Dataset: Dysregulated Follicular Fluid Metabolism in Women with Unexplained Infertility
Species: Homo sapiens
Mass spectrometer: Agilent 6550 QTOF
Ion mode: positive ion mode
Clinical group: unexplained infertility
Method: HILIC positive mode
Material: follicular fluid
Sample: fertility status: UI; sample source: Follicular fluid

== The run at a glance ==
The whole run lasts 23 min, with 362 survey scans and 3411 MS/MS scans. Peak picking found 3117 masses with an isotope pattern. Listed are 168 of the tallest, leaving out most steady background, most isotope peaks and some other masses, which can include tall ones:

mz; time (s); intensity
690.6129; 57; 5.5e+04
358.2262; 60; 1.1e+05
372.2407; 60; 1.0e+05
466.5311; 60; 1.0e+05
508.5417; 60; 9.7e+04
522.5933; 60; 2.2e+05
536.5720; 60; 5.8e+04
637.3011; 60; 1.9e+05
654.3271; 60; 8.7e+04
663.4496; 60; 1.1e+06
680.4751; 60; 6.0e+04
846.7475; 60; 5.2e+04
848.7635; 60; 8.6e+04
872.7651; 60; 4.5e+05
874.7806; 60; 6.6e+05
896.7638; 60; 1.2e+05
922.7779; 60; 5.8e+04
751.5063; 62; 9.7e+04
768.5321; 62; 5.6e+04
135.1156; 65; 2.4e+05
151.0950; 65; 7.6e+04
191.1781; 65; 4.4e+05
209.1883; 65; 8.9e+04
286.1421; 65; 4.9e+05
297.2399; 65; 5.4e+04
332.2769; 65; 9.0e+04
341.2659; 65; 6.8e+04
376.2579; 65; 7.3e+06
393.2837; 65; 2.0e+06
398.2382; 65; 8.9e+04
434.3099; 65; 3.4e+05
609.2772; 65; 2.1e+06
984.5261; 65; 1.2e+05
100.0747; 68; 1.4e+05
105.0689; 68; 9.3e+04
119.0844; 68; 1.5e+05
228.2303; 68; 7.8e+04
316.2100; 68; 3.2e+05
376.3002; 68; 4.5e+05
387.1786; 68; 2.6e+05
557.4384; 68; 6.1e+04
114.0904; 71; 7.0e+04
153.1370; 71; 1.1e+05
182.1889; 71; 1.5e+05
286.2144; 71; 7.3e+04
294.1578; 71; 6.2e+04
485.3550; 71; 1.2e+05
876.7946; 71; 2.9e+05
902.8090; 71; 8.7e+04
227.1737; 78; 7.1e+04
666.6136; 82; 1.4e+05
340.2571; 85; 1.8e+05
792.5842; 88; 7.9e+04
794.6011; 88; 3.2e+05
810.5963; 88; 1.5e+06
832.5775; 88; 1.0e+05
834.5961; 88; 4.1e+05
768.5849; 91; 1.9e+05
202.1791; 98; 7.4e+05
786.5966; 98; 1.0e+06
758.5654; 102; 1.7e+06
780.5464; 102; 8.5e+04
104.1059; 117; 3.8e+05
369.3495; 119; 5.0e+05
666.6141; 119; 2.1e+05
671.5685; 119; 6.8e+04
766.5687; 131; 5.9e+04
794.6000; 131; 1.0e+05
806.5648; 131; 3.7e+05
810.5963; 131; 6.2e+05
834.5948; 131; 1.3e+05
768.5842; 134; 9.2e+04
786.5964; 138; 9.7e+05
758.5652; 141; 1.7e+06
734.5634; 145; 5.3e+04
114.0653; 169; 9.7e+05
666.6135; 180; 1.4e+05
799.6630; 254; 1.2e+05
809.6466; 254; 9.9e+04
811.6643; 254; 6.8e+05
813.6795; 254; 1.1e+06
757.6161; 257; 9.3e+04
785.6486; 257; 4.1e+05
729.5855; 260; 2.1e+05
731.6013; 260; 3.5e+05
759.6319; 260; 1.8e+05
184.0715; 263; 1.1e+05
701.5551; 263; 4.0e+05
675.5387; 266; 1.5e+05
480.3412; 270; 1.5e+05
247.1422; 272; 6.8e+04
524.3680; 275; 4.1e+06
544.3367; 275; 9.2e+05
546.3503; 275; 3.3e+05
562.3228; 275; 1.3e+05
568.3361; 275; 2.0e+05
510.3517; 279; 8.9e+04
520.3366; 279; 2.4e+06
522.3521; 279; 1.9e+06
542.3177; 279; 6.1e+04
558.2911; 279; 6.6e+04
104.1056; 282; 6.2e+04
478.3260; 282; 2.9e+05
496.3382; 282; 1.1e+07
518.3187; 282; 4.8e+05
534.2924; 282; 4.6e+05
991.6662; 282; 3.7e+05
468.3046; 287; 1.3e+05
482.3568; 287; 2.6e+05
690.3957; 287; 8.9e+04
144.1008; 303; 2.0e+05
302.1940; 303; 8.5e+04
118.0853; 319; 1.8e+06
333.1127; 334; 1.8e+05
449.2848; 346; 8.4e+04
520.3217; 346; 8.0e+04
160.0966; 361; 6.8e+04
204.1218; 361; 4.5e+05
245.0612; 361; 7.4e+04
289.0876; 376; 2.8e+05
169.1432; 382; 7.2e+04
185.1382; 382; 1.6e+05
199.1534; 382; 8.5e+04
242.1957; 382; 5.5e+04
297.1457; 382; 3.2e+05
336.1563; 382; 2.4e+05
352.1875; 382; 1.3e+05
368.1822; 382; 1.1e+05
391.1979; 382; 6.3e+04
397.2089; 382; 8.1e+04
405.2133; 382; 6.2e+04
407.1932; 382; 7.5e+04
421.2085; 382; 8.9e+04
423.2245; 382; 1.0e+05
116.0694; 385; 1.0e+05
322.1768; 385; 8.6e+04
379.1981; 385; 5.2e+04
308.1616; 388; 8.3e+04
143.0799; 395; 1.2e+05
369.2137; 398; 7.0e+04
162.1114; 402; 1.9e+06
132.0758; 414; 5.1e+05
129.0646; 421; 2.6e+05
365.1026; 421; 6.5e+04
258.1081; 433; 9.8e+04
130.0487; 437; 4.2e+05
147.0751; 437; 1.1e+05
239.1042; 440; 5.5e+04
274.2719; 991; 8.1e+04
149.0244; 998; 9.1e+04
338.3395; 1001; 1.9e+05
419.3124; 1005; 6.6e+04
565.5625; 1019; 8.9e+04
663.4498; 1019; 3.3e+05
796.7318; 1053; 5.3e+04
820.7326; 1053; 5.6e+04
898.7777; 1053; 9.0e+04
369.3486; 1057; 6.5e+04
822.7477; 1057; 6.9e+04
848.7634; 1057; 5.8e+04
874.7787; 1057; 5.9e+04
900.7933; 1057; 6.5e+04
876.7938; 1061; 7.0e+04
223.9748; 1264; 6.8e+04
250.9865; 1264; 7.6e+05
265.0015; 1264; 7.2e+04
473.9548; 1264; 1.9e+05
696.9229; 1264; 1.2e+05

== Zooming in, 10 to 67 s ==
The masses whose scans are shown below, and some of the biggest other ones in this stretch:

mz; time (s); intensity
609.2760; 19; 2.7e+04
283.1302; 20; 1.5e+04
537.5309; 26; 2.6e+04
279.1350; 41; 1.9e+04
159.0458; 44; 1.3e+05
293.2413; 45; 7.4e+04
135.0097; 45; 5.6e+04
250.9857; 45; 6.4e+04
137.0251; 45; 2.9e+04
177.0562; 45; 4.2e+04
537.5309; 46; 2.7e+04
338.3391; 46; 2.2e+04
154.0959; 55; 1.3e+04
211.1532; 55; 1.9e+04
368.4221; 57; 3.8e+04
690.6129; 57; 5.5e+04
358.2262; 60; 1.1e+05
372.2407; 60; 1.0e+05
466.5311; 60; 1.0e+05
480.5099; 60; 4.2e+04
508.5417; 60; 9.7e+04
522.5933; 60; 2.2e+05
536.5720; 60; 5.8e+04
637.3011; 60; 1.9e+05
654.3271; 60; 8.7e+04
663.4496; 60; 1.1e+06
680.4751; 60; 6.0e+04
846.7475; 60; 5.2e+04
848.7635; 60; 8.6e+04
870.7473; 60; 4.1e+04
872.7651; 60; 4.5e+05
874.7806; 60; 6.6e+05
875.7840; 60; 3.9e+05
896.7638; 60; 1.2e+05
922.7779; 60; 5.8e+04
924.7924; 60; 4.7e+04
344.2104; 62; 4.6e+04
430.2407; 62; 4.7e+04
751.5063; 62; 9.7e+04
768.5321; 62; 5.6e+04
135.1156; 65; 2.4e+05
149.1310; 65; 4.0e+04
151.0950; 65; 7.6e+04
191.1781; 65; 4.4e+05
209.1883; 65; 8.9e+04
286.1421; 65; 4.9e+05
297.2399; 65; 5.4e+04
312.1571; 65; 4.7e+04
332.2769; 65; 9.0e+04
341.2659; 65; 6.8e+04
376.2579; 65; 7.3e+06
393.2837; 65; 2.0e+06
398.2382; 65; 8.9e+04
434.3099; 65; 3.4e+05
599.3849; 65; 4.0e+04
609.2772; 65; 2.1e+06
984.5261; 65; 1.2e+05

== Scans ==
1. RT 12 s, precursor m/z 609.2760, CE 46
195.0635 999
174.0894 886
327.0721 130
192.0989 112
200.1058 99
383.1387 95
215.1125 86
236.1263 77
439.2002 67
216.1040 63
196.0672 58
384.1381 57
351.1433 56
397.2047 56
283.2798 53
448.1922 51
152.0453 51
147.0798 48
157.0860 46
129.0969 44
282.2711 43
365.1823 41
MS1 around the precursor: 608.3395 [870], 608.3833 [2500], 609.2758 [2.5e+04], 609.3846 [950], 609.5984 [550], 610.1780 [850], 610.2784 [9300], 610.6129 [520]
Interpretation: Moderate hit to Reserpine, COC(=O)C1C2CC3c4[nH]c5cc(OC)ccc5c4CCN3CC2CC(OC(=O)c2cc(OC)c(OC)c(OC)c2)C1OC; C33H40N2O9 as [M+H]+. The formula is firmer than the structure.

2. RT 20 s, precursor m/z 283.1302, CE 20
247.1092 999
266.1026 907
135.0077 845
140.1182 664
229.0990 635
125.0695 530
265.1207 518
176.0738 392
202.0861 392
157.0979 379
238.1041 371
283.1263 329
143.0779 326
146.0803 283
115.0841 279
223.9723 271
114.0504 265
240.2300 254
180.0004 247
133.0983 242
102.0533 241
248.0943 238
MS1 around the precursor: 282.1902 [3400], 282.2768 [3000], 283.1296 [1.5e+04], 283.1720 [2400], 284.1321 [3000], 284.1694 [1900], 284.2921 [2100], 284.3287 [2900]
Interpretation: Losses from the precursor: NH3 to 266.1026, 2 H2O to 247.1092, 3 H2O to 229.0990. Low-mass fragments fit 125.0695 C6H9N2O+.

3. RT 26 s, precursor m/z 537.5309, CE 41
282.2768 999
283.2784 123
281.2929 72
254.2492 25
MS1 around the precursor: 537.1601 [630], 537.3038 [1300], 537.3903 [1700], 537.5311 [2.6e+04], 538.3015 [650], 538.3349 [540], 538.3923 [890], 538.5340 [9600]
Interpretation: Ion formula C34H69N2O2+; adduct and structure open.

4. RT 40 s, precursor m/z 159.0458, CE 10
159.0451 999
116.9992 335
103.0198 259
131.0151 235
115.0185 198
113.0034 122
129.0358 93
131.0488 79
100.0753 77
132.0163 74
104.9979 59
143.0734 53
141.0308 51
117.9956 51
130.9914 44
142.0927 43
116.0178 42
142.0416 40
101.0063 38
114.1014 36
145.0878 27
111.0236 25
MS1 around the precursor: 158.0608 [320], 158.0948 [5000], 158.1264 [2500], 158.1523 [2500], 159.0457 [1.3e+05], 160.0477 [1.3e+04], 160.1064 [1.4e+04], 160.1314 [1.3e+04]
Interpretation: Losses from the precursor: C2H4 to 131.0151, CH2O to 129.0358, C3H6 to 116.9992, C2H6O to 113.0034.

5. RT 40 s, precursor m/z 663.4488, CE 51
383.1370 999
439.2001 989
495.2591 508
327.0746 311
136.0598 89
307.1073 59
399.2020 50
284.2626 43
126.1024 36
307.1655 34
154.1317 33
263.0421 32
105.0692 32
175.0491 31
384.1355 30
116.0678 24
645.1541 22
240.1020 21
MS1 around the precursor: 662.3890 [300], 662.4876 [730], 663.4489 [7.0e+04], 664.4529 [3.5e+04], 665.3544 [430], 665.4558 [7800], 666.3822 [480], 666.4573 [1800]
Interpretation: Likely Tris(2,4-di-tert-butylphenyl)phosphate, CC(C)(C)c1ccc(OP(=O)(Oc2ccc(C(C)(C)C)cc2C(C)(C)C)Oc2ccc(C(C)(C)C)cc2C(C)(C)C)c(C(C)(C)C)c1 or a close isomer (C42H63O4P, [M+H]+).
Chance of each structure for C42H63O4P [M+H]+:
  Tris(2,4-di-tert-butylphenyl)phosphate, CC(C)(C)c1ccc(OP(=O)(Oc2ccc(C(C)(C)C)cc2C(C)(C)C)Oc2ccc(C(C)(C)C)cc2C(C)(C)C)c(C(C)(C)C)c1 (0.41)
  tris(3,5-ditert-butylphenyl) phosphate, CC(C)(C)c1cc(OP(=O)(Oc2cc(C(C)(C)C)cc(C(C)(C)C)c2)Oc2cc(C(C)(C)C)cc(C(C)(C)C)c2)cc(C(C)(C)C)c1 (0.03)
  none of these (0.56)

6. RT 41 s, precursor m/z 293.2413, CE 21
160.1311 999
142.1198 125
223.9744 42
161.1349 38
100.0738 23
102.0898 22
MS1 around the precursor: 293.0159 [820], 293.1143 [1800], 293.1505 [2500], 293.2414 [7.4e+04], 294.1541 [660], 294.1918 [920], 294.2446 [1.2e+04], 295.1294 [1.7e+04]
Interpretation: Tentatively Edetol, CC(O)CN(CCN(CC(C)O)CC(C)O)CC(C)O (C14H32N2O4, [M+H]+). The call may need more than this one scan.
Chance of each structure for C14H32N2O4 [M+H]+:
  Edetol, CC(O)CN(CCN(CC(C)O)CC(C)O)CC(C)O (0.63)
  none of these (0.37)

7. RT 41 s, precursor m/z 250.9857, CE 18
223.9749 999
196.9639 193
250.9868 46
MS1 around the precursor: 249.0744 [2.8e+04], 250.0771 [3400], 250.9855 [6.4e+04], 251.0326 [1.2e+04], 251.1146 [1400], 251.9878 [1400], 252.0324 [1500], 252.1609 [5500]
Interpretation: Likely inorganic or metal-containing ion. A better scan would help confirm this.

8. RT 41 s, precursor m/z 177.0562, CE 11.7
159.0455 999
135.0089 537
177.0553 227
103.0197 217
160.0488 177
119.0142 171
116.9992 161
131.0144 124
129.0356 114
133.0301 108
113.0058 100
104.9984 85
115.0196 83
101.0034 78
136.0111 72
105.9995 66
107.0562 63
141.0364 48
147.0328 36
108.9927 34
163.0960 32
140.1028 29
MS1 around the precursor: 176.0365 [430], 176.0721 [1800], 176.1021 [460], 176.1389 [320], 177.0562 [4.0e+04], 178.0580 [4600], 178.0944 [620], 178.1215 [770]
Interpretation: Reads as aluminium adduct ion (AlC5H12NO4+).

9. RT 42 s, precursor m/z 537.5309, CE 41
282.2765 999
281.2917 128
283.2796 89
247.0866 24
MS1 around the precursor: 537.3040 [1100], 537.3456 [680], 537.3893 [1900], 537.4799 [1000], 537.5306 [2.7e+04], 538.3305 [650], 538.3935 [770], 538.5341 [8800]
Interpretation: [M+H]+ of C34H68N2O2; a weak lead is N-[2-(hexadecanoylamino)ethyl]hexadecanamide, CCCCCCCCCCCCCCCC(=O)NCCNC(=O)CCCCCCCCCCCCCCC or something close to it. Class: Fatty Acyls.

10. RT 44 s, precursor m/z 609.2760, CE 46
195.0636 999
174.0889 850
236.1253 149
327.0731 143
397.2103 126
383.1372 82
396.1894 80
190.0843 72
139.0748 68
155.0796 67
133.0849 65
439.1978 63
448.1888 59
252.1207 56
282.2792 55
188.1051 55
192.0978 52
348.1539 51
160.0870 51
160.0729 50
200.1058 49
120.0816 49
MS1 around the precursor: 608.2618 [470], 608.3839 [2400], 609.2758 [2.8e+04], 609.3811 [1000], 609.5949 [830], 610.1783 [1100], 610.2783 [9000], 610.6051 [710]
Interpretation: Formula C33H40N2O9, ion [M+H]+. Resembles Reserpine (COC(=O)C1C2CC3c4[nH]c5cc(OC)ccc5c4CCN3CC2CC(OC(=O)c2cc(OC)c(OC)c(OC)c2)C1OC) but not peak for peak; possibly an isomer.

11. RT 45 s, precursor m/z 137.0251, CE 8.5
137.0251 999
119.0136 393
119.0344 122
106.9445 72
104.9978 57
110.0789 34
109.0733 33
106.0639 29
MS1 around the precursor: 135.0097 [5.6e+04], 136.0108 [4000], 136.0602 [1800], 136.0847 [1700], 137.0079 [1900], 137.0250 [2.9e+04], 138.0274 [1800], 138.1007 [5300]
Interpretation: Losses from the precursor: H2O to 119.0136, CH4O to 104.9978.

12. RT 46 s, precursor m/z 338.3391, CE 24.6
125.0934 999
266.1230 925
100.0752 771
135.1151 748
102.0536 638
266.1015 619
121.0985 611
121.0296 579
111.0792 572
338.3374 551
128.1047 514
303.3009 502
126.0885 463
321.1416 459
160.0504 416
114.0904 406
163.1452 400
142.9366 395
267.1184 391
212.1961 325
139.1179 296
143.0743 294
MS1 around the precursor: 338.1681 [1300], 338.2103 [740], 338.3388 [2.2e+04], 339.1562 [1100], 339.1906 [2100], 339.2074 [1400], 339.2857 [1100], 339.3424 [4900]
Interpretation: Losses from the precursor: H2O + NH3 to 303.3009. Ion formula C22H44NO+; adduct and structure open. A better scan would help confirm this. Some main peaks are unassigned, so the spectrum may be mixed.

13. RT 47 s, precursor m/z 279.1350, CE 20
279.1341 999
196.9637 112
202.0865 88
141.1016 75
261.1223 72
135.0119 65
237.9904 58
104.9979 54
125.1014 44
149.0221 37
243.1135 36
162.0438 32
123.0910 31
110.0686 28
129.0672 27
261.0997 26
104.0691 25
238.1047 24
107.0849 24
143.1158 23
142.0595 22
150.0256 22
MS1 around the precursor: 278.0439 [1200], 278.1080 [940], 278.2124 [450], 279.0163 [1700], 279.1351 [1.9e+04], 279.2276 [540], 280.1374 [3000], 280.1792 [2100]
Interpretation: Losses from the precursor: 2 H2O to 243.1135. Low-mass fragments fit 104.0691 C4H10NO2+.

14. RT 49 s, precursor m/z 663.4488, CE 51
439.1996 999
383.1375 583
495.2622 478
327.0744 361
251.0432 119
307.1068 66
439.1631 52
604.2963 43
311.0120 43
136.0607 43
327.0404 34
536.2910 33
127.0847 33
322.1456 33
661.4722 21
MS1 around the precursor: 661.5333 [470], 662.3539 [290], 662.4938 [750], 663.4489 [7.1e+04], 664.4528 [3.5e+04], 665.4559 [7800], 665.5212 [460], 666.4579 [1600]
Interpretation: Likely Tris(2,4-di-tert-butylphenyl)phosphate, CC(C)(C)c1ccc(OP(=O)(Oc2ccc(C(C)(C)C)cc2C(C)(C)C)Oc2ccc(C(C)(C)C)cc2C(C)(C)C)c(C(C)(C)C)c1 or a close isomer (C42H63O4P, [M+H]+).
Chance of each structure for C42H63O4P [M+H]+:
  Tris(2,4-di-tert-butylphenyl)phosphate, CC(C)(C)c1ccc(OP(=O)(Oc2ccc(C(C)(C)C)cc2C(C)(C)C)Oc2ccc(C(C)(C)C)cc2C(C)(C)C)c(C(C)(C)C)c1 (0.41)
  tris(3,5-ditert-butylphenyl) phosphate, CC(C)(C)c1cc(OP(=O)(Oc2cc(C(C)(C)C)cc(C(C)(C)C)c2)Oc2cc(C(C)(C)C)cc(C(C)(C)C)c2)cc(C(C)(C)C)c1 (0.03)
  none of these (0.56)

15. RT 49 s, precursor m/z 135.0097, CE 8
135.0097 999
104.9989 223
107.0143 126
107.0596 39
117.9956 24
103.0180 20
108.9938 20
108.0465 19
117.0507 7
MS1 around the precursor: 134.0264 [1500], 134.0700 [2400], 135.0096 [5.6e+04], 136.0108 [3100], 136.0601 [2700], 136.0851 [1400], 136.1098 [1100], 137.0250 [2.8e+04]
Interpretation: Losses from the precursor: CO to 107.0143, CH2O to 104.9989.

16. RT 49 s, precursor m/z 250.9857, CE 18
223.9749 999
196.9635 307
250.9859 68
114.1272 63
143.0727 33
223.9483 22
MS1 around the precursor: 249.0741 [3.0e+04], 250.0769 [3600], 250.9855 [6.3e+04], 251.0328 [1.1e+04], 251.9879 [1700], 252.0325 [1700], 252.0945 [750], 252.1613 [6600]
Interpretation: Likely inorganic or metal-containing ion. A better scan would help confirm this.

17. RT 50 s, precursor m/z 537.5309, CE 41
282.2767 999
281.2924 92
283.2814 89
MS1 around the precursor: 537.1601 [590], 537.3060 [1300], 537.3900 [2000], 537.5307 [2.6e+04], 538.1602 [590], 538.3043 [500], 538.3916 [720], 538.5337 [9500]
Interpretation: [M+H]+ of C34H68N2O2; a weak lead is N-[2-(hexadecanoylamino)ethyl]hexadecanamide, CCCCCCCCCCCCCCCC(=O)NCCNC(=O)CCCCCCCCCCCCCCC or something close to it. Class: Fatty Acyls.

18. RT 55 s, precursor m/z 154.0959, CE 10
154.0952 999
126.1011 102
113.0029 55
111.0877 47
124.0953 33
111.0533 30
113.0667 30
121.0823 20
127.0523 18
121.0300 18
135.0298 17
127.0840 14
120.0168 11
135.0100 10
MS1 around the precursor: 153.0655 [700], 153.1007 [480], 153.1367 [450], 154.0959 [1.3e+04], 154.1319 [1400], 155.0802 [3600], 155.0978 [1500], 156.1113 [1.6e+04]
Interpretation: Losses from the precursor: HCN to 127.0840, CO to 126.1011. Low-mass fragments fit 126.1011 C6H12N3+.

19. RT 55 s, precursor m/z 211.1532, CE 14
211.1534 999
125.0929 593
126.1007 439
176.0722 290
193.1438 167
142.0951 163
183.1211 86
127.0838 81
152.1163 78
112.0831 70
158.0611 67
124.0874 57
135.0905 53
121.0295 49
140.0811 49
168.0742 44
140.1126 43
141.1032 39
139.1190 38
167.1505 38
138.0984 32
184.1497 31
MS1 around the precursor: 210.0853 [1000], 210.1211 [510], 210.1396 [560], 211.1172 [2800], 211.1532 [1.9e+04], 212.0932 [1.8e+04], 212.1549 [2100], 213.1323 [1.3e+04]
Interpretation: Losses from the precursor: C2H4 to 183.1211. Low-mass fragments fit 152.1163 C8H14N3+, 135.0905 C8H11N2+, 126.1007 C6H12N3+.

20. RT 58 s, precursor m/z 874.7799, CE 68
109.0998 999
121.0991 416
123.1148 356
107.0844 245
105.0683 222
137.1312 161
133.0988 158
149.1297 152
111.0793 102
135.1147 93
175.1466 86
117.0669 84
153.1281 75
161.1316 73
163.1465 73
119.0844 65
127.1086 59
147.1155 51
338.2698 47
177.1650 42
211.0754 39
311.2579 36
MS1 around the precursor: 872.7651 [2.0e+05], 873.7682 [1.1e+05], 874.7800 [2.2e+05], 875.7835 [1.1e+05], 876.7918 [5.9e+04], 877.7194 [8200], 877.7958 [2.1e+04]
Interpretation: Ion C55H104NO6+, likely [M+NH4]+ of C55H100O6; structure open.

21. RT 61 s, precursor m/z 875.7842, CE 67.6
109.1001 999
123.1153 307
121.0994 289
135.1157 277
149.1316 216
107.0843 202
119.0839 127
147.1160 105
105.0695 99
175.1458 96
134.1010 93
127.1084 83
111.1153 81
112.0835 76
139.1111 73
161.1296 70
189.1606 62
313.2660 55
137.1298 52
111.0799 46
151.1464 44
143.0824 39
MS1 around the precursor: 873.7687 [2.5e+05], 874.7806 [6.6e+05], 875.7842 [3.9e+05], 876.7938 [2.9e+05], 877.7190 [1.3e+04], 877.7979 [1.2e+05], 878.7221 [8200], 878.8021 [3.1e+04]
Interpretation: Best ion formula, uncertain: C55H104NO6+.

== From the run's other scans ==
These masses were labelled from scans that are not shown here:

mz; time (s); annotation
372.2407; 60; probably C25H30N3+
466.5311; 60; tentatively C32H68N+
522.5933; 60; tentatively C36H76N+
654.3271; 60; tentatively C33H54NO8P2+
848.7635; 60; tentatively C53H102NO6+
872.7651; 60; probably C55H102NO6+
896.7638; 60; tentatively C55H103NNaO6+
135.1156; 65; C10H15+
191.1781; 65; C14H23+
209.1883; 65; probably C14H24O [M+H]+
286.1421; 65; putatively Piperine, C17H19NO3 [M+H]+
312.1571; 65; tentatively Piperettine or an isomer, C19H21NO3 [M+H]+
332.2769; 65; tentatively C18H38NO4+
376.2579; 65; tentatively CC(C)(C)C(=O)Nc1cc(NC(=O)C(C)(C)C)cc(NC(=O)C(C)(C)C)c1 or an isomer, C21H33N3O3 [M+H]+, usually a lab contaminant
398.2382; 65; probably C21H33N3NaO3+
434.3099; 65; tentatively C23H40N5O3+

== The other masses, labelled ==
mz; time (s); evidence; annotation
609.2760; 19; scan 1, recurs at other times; tentatively Reserpine or an isomer, C33H40N2O9 [M+H]+, often an added standard (perhaps background, or a peak's tail)
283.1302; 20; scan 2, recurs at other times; no label (perhaps background, or a peak's tail)
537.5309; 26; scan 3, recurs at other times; C34H69N2O2+ (perhaps background, or a peak's tail)
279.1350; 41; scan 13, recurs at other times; no label (perhaps background, or a peak's tail)
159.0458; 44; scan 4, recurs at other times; no label (perhaps background, or a peak's tail)
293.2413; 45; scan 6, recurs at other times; tentatively Edetol, C14H32N2O4 [M+H]+, usually a lab contaminant (perhaps background, or a peak's tail)
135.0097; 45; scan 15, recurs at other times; no label (perhaps background, or a peak's tail)
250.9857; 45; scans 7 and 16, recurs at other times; probably an inorganic or metal-containing ion (perhaps background, or a peak's tail)
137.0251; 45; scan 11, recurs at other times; no label (perhaps background, or a peak's tail)
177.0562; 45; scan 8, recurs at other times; probably an aluminium adduct ion (perhaps background, or a peak's tail)
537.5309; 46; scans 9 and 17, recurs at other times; tentatively N-[2-(hexadecanoylamino)ethyl]hexadecanamide or an isomer, C34H68N2O2 [M+H]+, usually a lab contaminant (perhaps background, or a peak's tail)
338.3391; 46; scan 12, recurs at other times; probably C22H44NO+ (the spectrum may be mixed) (perhaps background, or a peak's tail)
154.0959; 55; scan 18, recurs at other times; no label (perhaps background, or a peak's tail)
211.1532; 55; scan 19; no label
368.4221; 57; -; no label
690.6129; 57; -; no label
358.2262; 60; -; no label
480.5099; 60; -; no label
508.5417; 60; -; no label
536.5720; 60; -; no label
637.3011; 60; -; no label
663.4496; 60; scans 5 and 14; likely Tris(2,4-di-tert-butylphenyl)phosphate or an isomer, C42H63O4P [M+H]+, usually a lab contaminant
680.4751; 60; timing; probably [M+NH4]+ of the molecule that gives 663.4496 (likely Tris(2,4-di-tert-butylphenyl)phosphate or an isomer), usually a lab contaminant
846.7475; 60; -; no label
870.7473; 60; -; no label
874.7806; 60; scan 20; probably C55H100O6 [M+NH4]+
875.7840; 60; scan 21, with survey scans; probably an isotope peak of 874.7806
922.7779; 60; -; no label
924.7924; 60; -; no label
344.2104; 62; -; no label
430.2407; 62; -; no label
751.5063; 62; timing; probably [2M+H]+ of the molecule that gives 376.2579 (C21H33N3O3), usually a lab contaminant
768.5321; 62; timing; probably [2M+NH4]+ of the molecule that gives 376.2579 (C21H33N3O3), usually a lab contaminant
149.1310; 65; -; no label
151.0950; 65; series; likely an ethoxylated polymer, one of a series 44.026 Da apart in neutral mass
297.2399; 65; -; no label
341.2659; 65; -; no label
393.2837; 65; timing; probably [M+NH4]+ of the molecule that gives 376.2579 (C21H33N3O3), usually a lab contaminant
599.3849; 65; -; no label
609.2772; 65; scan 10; tentatively Reserpine or an isomer, C33H40N2O9 [M+H]+, often an added standard
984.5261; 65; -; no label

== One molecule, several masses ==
- At 60 s, 2 masses probably come from one molecule, likely Tris(2,4-di-tert-butylphenyl)phosphate or an isomer (C42H63O4P), usually a lab contaminant: 663.4496 [M+H]+ and 680.4751 [M+NH4]+.
- At 65 s, 4 masses probably come from one molecule, tentatively CC(C)(C)C(=O)Nc1cc(NC(=O)C(C)(C)C)cc(NC(=O)C(C)(C)C)c1 or an isomer (C21H33N3O3), usually a lab contaminant: 376.2579 [M+H]+, 393.2837 [M+NH4]+, 751.5063 [2M+H]+ and 768.5321 [2M+NH4]+.